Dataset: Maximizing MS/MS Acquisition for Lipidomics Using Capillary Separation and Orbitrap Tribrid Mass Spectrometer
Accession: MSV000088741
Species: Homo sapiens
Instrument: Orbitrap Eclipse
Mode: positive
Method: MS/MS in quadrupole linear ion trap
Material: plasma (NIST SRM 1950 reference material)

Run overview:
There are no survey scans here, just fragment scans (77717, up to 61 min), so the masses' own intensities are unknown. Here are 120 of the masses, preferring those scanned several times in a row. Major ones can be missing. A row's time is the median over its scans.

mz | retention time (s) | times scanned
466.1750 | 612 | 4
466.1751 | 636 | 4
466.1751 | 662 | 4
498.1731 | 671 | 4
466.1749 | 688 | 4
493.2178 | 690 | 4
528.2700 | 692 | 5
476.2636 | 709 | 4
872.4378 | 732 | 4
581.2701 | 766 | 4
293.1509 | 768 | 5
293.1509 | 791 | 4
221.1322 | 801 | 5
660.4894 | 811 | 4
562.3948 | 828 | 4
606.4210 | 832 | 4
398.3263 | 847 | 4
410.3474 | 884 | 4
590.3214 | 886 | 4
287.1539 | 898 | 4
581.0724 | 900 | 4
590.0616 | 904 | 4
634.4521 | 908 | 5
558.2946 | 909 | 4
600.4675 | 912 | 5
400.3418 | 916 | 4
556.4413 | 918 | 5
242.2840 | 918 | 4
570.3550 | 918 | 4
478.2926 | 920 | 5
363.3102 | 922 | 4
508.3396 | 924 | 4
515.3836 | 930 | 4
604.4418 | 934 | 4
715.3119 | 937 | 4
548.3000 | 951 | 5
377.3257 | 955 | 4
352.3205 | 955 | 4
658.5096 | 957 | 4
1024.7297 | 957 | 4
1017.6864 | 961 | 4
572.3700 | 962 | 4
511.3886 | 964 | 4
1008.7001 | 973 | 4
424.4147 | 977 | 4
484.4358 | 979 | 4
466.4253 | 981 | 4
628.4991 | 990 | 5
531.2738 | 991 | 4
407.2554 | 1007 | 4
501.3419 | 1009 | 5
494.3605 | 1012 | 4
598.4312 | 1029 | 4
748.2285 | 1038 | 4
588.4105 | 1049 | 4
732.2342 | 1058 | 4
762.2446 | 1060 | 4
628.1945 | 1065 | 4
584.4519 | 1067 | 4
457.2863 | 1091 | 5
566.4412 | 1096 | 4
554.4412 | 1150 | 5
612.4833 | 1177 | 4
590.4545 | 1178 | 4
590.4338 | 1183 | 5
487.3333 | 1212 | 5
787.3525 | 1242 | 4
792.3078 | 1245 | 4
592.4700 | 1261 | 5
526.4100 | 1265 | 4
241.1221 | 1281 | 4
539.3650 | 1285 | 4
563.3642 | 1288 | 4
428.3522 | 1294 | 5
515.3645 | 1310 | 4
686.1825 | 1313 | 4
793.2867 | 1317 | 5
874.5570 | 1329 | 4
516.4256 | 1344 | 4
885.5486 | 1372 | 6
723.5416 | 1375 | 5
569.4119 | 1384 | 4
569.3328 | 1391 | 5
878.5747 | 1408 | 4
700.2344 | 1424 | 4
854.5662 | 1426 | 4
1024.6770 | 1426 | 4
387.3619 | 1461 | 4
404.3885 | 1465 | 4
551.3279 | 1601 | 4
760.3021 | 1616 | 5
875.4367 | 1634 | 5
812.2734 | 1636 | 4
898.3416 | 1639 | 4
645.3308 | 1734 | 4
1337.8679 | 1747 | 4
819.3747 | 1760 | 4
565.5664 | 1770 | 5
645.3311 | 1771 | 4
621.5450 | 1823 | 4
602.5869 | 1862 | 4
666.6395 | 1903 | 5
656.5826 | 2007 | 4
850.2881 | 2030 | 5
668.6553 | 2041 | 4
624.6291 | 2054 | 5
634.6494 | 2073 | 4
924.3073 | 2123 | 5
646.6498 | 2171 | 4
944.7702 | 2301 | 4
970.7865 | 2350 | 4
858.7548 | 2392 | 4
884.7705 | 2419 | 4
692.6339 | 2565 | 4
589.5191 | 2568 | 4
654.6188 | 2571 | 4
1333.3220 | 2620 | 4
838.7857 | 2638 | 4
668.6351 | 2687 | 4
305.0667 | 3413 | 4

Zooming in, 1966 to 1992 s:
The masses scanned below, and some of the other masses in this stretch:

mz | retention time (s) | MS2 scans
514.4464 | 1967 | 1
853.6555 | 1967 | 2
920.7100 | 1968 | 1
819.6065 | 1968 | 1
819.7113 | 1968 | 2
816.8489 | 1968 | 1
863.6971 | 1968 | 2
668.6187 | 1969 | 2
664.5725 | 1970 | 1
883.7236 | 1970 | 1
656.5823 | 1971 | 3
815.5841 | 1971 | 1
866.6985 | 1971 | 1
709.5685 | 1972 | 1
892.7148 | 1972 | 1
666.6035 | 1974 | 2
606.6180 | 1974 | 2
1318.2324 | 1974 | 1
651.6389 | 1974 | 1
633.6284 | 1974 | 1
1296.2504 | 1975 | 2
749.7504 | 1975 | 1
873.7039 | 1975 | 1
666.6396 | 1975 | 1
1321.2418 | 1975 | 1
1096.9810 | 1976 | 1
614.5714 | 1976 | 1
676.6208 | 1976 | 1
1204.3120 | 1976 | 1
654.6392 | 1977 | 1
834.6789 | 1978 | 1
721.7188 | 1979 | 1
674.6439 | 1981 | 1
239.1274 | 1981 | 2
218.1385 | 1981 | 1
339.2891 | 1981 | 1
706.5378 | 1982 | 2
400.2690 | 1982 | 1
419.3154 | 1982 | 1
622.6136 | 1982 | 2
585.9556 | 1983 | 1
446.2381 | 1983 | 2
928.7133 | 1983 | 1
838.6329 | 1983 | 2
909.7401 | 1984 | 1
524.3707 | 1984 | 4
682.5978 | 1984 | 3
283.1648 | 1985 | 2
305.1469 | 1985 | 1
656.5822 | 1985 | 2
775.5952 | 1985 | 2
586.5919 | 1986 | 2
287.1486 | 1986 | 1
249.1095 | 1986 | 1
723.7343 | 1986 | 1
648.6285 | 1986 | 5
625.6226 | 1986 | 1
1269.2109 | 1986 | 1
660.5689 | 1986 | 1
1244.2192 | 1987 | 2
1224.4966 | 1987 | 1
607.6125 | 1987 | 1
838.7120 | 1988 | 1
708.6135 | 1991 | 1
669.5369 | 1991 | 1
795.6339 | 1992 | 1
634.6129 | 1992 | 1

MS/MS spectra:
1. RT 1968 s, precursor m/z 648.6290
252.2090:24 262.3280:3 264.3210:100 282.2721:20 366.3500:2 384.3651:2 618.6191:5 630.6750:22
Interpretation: Composition C42H82NO3+; not identified further. A better scan would help confirm this. Much of the strong signal is not assigned to this ion.

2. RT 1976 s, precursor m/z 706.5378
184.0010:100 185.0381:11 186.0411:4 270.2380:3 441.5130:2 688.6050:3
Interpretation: Composition C38H77NO8P+; not identified further. A better scan would help confirm this.

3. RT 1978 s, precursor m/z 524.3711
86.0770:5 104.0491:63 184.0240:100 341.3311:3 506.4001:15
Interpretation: Composition C26H55NO7P+; not identified further. A better scan would help confirm this.

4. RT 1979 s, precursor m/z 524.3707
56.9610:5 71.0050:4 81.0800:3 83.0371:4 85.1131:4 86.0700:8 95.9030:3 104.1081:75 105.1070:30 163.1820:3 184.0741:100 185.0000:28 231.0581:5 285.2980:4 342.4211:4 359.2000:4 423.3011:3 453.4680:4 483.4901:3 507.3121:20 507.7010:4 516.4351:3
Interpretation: LPC 18:0, C26H54NO7P, [M+H]+; lysophosphatidylcholine by its class-specific fragments. Branching and the place of the chain on the backbone are not determined.
Annotated peaks:
185.0000 = C7H6O4P+

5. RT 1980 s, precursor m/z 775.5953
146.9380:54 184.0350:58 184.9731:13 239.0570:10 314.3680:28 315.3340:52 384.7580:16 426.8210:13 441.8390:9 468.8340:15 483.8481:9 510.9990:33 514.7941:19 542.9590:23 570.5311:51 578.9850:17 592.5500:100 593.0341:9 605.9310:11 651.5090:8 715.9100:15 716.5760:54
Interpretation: Likely the lipid PC 34:2 (C42H80NO8P, [M+NH4]+).

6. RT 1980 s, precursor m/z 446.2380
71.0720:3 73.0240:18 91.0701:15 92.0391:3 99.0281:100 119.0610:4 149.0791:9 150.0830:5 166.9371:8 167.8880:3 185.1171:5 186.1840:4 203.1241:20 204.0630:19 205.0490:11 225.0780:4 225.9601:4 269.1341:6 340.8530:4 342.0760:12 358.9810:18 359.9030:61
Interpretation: Ion formula probably C21H36NO9+. A better scan would help confirm this. Much of the strong signal is not assigned to this ion.

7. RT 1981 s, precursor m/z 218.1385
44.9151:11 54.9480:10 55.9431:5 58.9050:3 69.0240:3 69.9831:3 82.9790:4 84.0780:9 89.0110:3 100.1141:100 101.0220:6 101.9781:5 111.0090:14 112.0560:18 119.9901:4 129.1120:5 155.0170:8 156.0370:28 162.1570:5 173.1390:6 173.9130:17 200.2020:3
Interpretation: Ion formula probably C10H20NO4+. Much of the strong signal is not assigned to this ion.

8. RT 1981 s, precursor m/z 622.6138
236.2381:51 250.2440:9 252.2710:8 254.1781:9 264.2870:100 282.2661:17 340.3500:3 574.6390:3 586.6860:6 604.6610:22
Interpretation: Ion formula probably C40H80NO3+. Much of the strong signal is not assigned to this ion.

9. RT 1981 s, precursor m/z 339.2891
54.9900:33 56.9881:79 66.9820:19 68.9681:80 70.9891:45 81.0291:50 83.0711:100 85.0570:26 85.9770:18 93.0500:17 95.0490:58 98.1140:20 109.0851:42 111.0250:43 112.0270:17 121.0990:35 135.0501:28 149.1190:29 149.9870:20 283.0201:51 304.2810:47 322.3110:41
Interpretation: Ion formula probably C21H39O3+. May be an in-source fragment. Much of the strong signal is not assigned to this ion.

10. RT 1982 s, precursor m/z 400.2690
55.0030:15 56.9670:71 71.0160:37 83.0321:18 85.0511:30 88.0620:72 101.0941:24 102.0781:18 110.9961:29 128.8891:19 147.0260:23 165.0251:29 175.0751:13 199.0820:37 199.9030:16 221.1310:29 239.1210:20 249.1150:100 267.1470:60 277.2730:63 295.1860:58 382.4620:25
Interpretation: Ion formula probably C21H38NO6+. A better scan would help confirm this. Much of the strong signal is not assigned to this ion.

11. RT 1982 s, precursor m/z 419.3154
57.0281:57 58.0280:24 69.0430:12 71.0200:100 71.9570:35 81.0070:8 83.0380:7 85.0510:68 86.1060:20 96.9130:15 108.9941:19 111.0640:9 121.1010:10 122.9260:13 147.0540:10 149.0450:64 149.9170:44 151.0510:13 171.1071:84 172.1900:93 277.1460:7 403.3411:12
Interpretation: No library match. No confident formula.

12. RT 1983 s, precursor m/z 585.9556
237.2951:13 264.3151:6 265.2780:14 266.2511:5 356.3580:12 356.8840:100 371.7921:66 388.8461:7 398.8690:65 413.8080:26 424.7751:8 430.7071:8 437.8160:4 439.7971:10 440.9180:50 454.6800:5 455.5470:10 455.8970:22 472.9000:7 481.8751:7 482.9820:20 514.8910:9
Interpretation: Likely inorganic or metal-containing ion. Estimated probability 0.65.

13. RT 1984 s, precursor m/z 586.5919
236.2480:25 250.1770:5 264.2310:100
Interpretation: Ion formula probably C40H76NO+. Estimated probability 0.63.
Annotated peaks:
264.2310 = C17H30NO+

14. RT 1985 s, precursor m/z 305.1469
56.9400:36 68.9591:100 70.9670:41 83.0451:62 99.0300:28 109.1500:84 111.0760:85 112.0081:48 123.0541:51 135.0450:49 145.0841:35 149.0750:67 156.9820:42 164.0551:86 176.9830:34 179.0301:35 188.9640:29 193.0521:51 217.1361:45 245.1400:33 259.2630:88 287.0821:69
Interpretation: Ion formula probably C14H22N2NaO4+. Another ion of the same compound would help confirm this. Much of the strong signal is not assigned to this ion.

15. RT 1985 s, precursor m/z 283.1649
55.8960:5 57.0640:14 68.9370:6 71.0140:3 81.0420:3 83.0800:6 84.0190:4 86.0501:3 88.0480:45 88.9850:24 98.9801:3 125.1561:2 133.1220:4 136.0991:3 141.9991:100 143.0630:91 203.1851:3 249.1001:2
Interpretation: Ion formula probably C14H23N2O4+. A better scan would help confirm this. Much of the strong signal is not assigned to this ion.

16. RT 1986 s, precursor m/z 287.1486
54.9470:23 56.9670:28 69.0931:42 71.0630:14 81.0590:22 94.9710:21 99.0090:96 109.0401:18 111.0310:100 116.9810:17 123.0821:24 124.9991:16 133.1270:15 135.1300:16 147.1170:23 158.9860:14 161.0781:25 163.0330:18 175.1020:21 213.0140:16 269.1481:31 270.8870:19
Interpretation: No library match. No confident formula.

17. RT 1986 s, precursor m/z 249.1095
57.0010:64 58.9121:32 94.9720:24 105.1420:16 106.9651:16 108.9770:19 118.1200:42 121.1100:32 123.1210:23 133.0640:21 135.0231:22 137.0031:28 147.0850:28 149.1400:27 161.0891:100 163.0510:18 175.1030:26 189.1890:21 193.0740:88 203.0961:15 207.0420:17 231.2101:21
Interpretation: Ion formula probably C12H18NaO4+. Another ion of the same compound would help confirm this. Much of the strong signal is not assigned to this ion.

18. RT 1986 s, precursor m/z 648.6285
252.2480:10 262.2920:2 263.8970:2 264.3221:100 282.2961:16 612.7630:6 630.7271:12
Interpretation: Composition C42H82NO3+; not identified further. A better scan would help confirm this. Much of the strong signal is not assigned to this ion.

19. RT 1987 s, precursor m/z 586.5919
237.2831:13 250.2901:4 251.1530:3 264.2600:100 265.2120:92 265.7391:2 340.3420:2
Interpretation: Ion formula probably C40H76NO+. Another ion of the same compound would help confirm this. Much of the strong signal is not assigned to this ion.

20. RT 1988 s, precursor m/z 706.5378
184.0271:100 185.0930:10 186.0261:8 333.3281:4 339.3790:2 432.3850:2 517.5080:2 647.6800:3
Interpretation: Ion formula probably C38H77NO8P+. A better scan would help confirm this. Estimated probability 0.86.
Annotated peaks:
185.0930 = C6H18O4P+
184.0271 = C8H9O3P+•

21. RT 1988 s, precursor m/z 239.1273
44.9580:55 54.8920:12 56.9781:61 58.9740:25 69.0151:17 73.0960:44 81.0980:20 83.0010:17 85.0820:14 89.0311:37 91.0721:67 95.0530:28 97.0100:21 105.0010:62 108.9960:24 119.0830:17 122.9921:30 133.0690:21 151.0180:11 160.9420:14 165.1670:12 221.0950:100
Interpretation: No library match. No confident formula.

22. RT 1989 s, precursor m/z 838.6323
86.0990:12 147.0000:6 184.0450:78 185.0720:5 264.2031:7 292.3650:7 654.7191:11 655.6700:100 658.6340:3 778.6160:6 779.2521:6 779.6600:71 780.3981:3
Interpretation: Ion formula probably C48H89NO8P+. A better scan would help confirm this.

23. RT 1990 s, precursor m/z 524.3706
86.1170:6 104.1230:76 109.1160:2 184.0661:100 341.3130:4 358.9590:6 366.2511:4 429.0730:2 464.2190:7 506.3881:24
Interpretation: Ion formula probably C26H55NO7P+. A better scan would help confirm this.

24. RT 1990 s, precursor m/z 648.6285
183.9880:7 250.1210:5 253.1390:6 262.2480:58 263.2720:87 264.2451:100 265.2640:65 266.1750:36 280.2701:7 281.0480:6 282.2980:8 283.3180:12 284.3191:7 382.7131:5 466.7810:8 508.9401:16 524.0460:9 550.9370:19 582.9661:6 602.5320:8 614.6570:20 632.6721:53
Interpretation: Ion formula probably C42H82NO3+. Much of the strong signal is not assigned to this ion.

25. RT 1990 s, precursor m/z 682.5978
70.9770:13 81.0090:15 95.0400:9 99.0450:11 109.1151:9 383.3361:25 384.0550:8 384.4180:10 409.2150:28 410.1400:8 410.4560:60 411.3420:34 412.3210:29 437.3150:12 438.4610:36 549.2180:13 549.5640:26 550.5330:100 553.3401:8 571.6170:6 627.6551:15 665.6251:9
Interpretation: Ion formula probably C41H80NO6+.

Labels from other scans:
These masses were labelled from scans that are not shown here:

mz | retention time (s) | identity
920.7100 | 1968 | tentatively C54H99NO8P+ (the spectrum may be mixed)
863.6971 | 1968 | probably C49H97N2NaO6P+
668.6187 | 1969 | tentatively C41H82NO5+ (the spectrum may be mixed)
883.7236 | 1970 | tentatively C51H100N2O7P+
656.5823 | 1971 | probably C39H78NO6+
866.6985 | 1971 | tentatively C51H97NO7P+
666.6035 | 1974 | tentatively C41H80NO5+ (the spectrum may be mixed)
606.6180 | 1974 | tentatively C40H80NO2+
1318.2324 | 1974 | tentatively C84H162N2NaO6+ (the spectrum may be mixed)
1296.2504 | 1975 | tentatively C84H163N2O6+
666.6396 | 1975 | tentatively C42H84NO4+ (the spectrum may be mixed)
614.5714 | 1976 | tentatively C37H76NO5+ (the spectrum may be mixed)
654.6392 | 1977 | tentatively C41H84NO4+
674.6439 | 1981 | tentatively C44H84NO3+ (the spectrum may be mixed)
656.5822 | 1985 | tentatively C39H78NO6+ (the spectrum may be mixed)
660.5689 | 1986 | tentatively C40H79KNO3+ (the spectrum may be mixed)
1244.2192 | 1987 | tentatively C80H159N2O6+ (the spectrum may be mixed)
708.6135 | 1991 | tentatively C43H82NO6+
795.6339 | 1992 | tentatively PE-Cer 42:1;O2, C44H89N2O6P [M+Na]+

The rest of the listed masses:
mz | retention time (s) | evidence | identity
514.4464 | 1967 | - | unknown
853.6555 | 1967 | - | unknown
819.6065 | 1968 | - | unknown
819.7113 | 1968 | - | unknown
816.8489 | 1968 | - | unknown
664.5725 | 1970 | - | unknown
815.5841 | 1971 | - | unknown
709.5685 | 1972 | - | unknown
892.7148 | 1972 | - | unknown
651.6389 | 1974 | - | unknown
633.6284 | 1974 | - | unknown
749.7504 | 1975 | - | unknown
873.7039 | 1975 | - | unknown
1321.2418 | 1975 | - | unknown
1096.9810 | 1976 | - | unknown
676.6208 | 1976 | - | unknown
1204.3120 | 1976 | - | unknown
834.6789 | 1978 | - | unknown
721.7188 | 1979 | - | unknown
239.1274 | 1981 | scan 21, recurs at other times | unknown (perhaps background, or a peak's tail)
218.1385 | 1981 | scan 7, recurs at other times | tentatively C10H20NO4+ (the spectrum may be mixed) (perhaps background, or a peak's tail)
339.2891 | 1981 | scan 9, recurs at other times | tentatively C21H39O3+ (the spectrum may be mixed) (perhaps background, or a peak's tail)
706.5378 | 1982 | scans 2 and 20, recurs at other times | probably C38H77NO8P+ (perhaps background, or a peak's tail)
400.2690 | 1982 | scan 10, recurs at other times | tentatively C21H38NO6+ (the spectrum may be mixed) (perhaps background, or a peak's tail)
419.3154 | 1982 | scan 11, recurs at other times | unknown (perhaps background, or a peak's tail)
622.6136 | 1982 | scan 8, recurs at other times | tentatively C40H80NO3+ (the spectrum may be mixed) (perhaps background, or a peak's tail)
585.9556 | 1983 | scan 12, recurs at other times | probably an inorganic or metal-containing ion (perhaps background, or a peak's tail)
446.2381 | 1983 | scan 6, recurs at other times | tentatively C21H36NO9+ (the spectrum may be mixed) (perhaps background, or a peak's tail)
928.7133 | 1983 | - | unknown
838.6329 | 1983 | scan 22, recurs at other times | tentatively C48H89NO8P+ (perhaps background, or a peak's tail)
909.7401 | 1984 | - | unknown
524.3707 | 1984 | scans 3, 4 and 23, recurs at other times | LPC 18:0, C26H54NO7P [M+H]+ (perhaps background, or a peak's tail)
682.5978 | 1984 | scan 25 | tentatively C41H80NO6+
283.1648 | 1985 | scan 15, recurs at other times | tentatively C14H23N2O4+ (the spectrum may be mixed) (perhaps background, or a peak's tail)
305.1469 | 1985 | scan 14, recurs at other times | tentatively C14H22N2NaO4+ (the spectrum may be mixed) (perhaps background, or a peak's tail)
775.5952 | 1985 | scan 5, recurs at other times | likely PC 34:2, C42H80NO8P [M+NH4]+ (perhaps background, or a peak's tail)
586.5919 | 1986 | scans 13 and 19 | tentatively C40H76NO+
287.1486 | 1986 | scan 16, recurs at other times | unknown (perhaps background, or a peak's tail)
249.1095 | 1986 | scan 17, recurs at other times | tentatively C12H18NaO4+ (the spectrum may be mixed) (perhaps background, or a peak's tail)
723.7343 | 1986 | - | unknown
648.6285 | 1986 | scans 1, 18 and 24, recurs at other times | probably C42H82NO3+ (the spectrum may be mixed) (perhaps background, or a peak's tail)
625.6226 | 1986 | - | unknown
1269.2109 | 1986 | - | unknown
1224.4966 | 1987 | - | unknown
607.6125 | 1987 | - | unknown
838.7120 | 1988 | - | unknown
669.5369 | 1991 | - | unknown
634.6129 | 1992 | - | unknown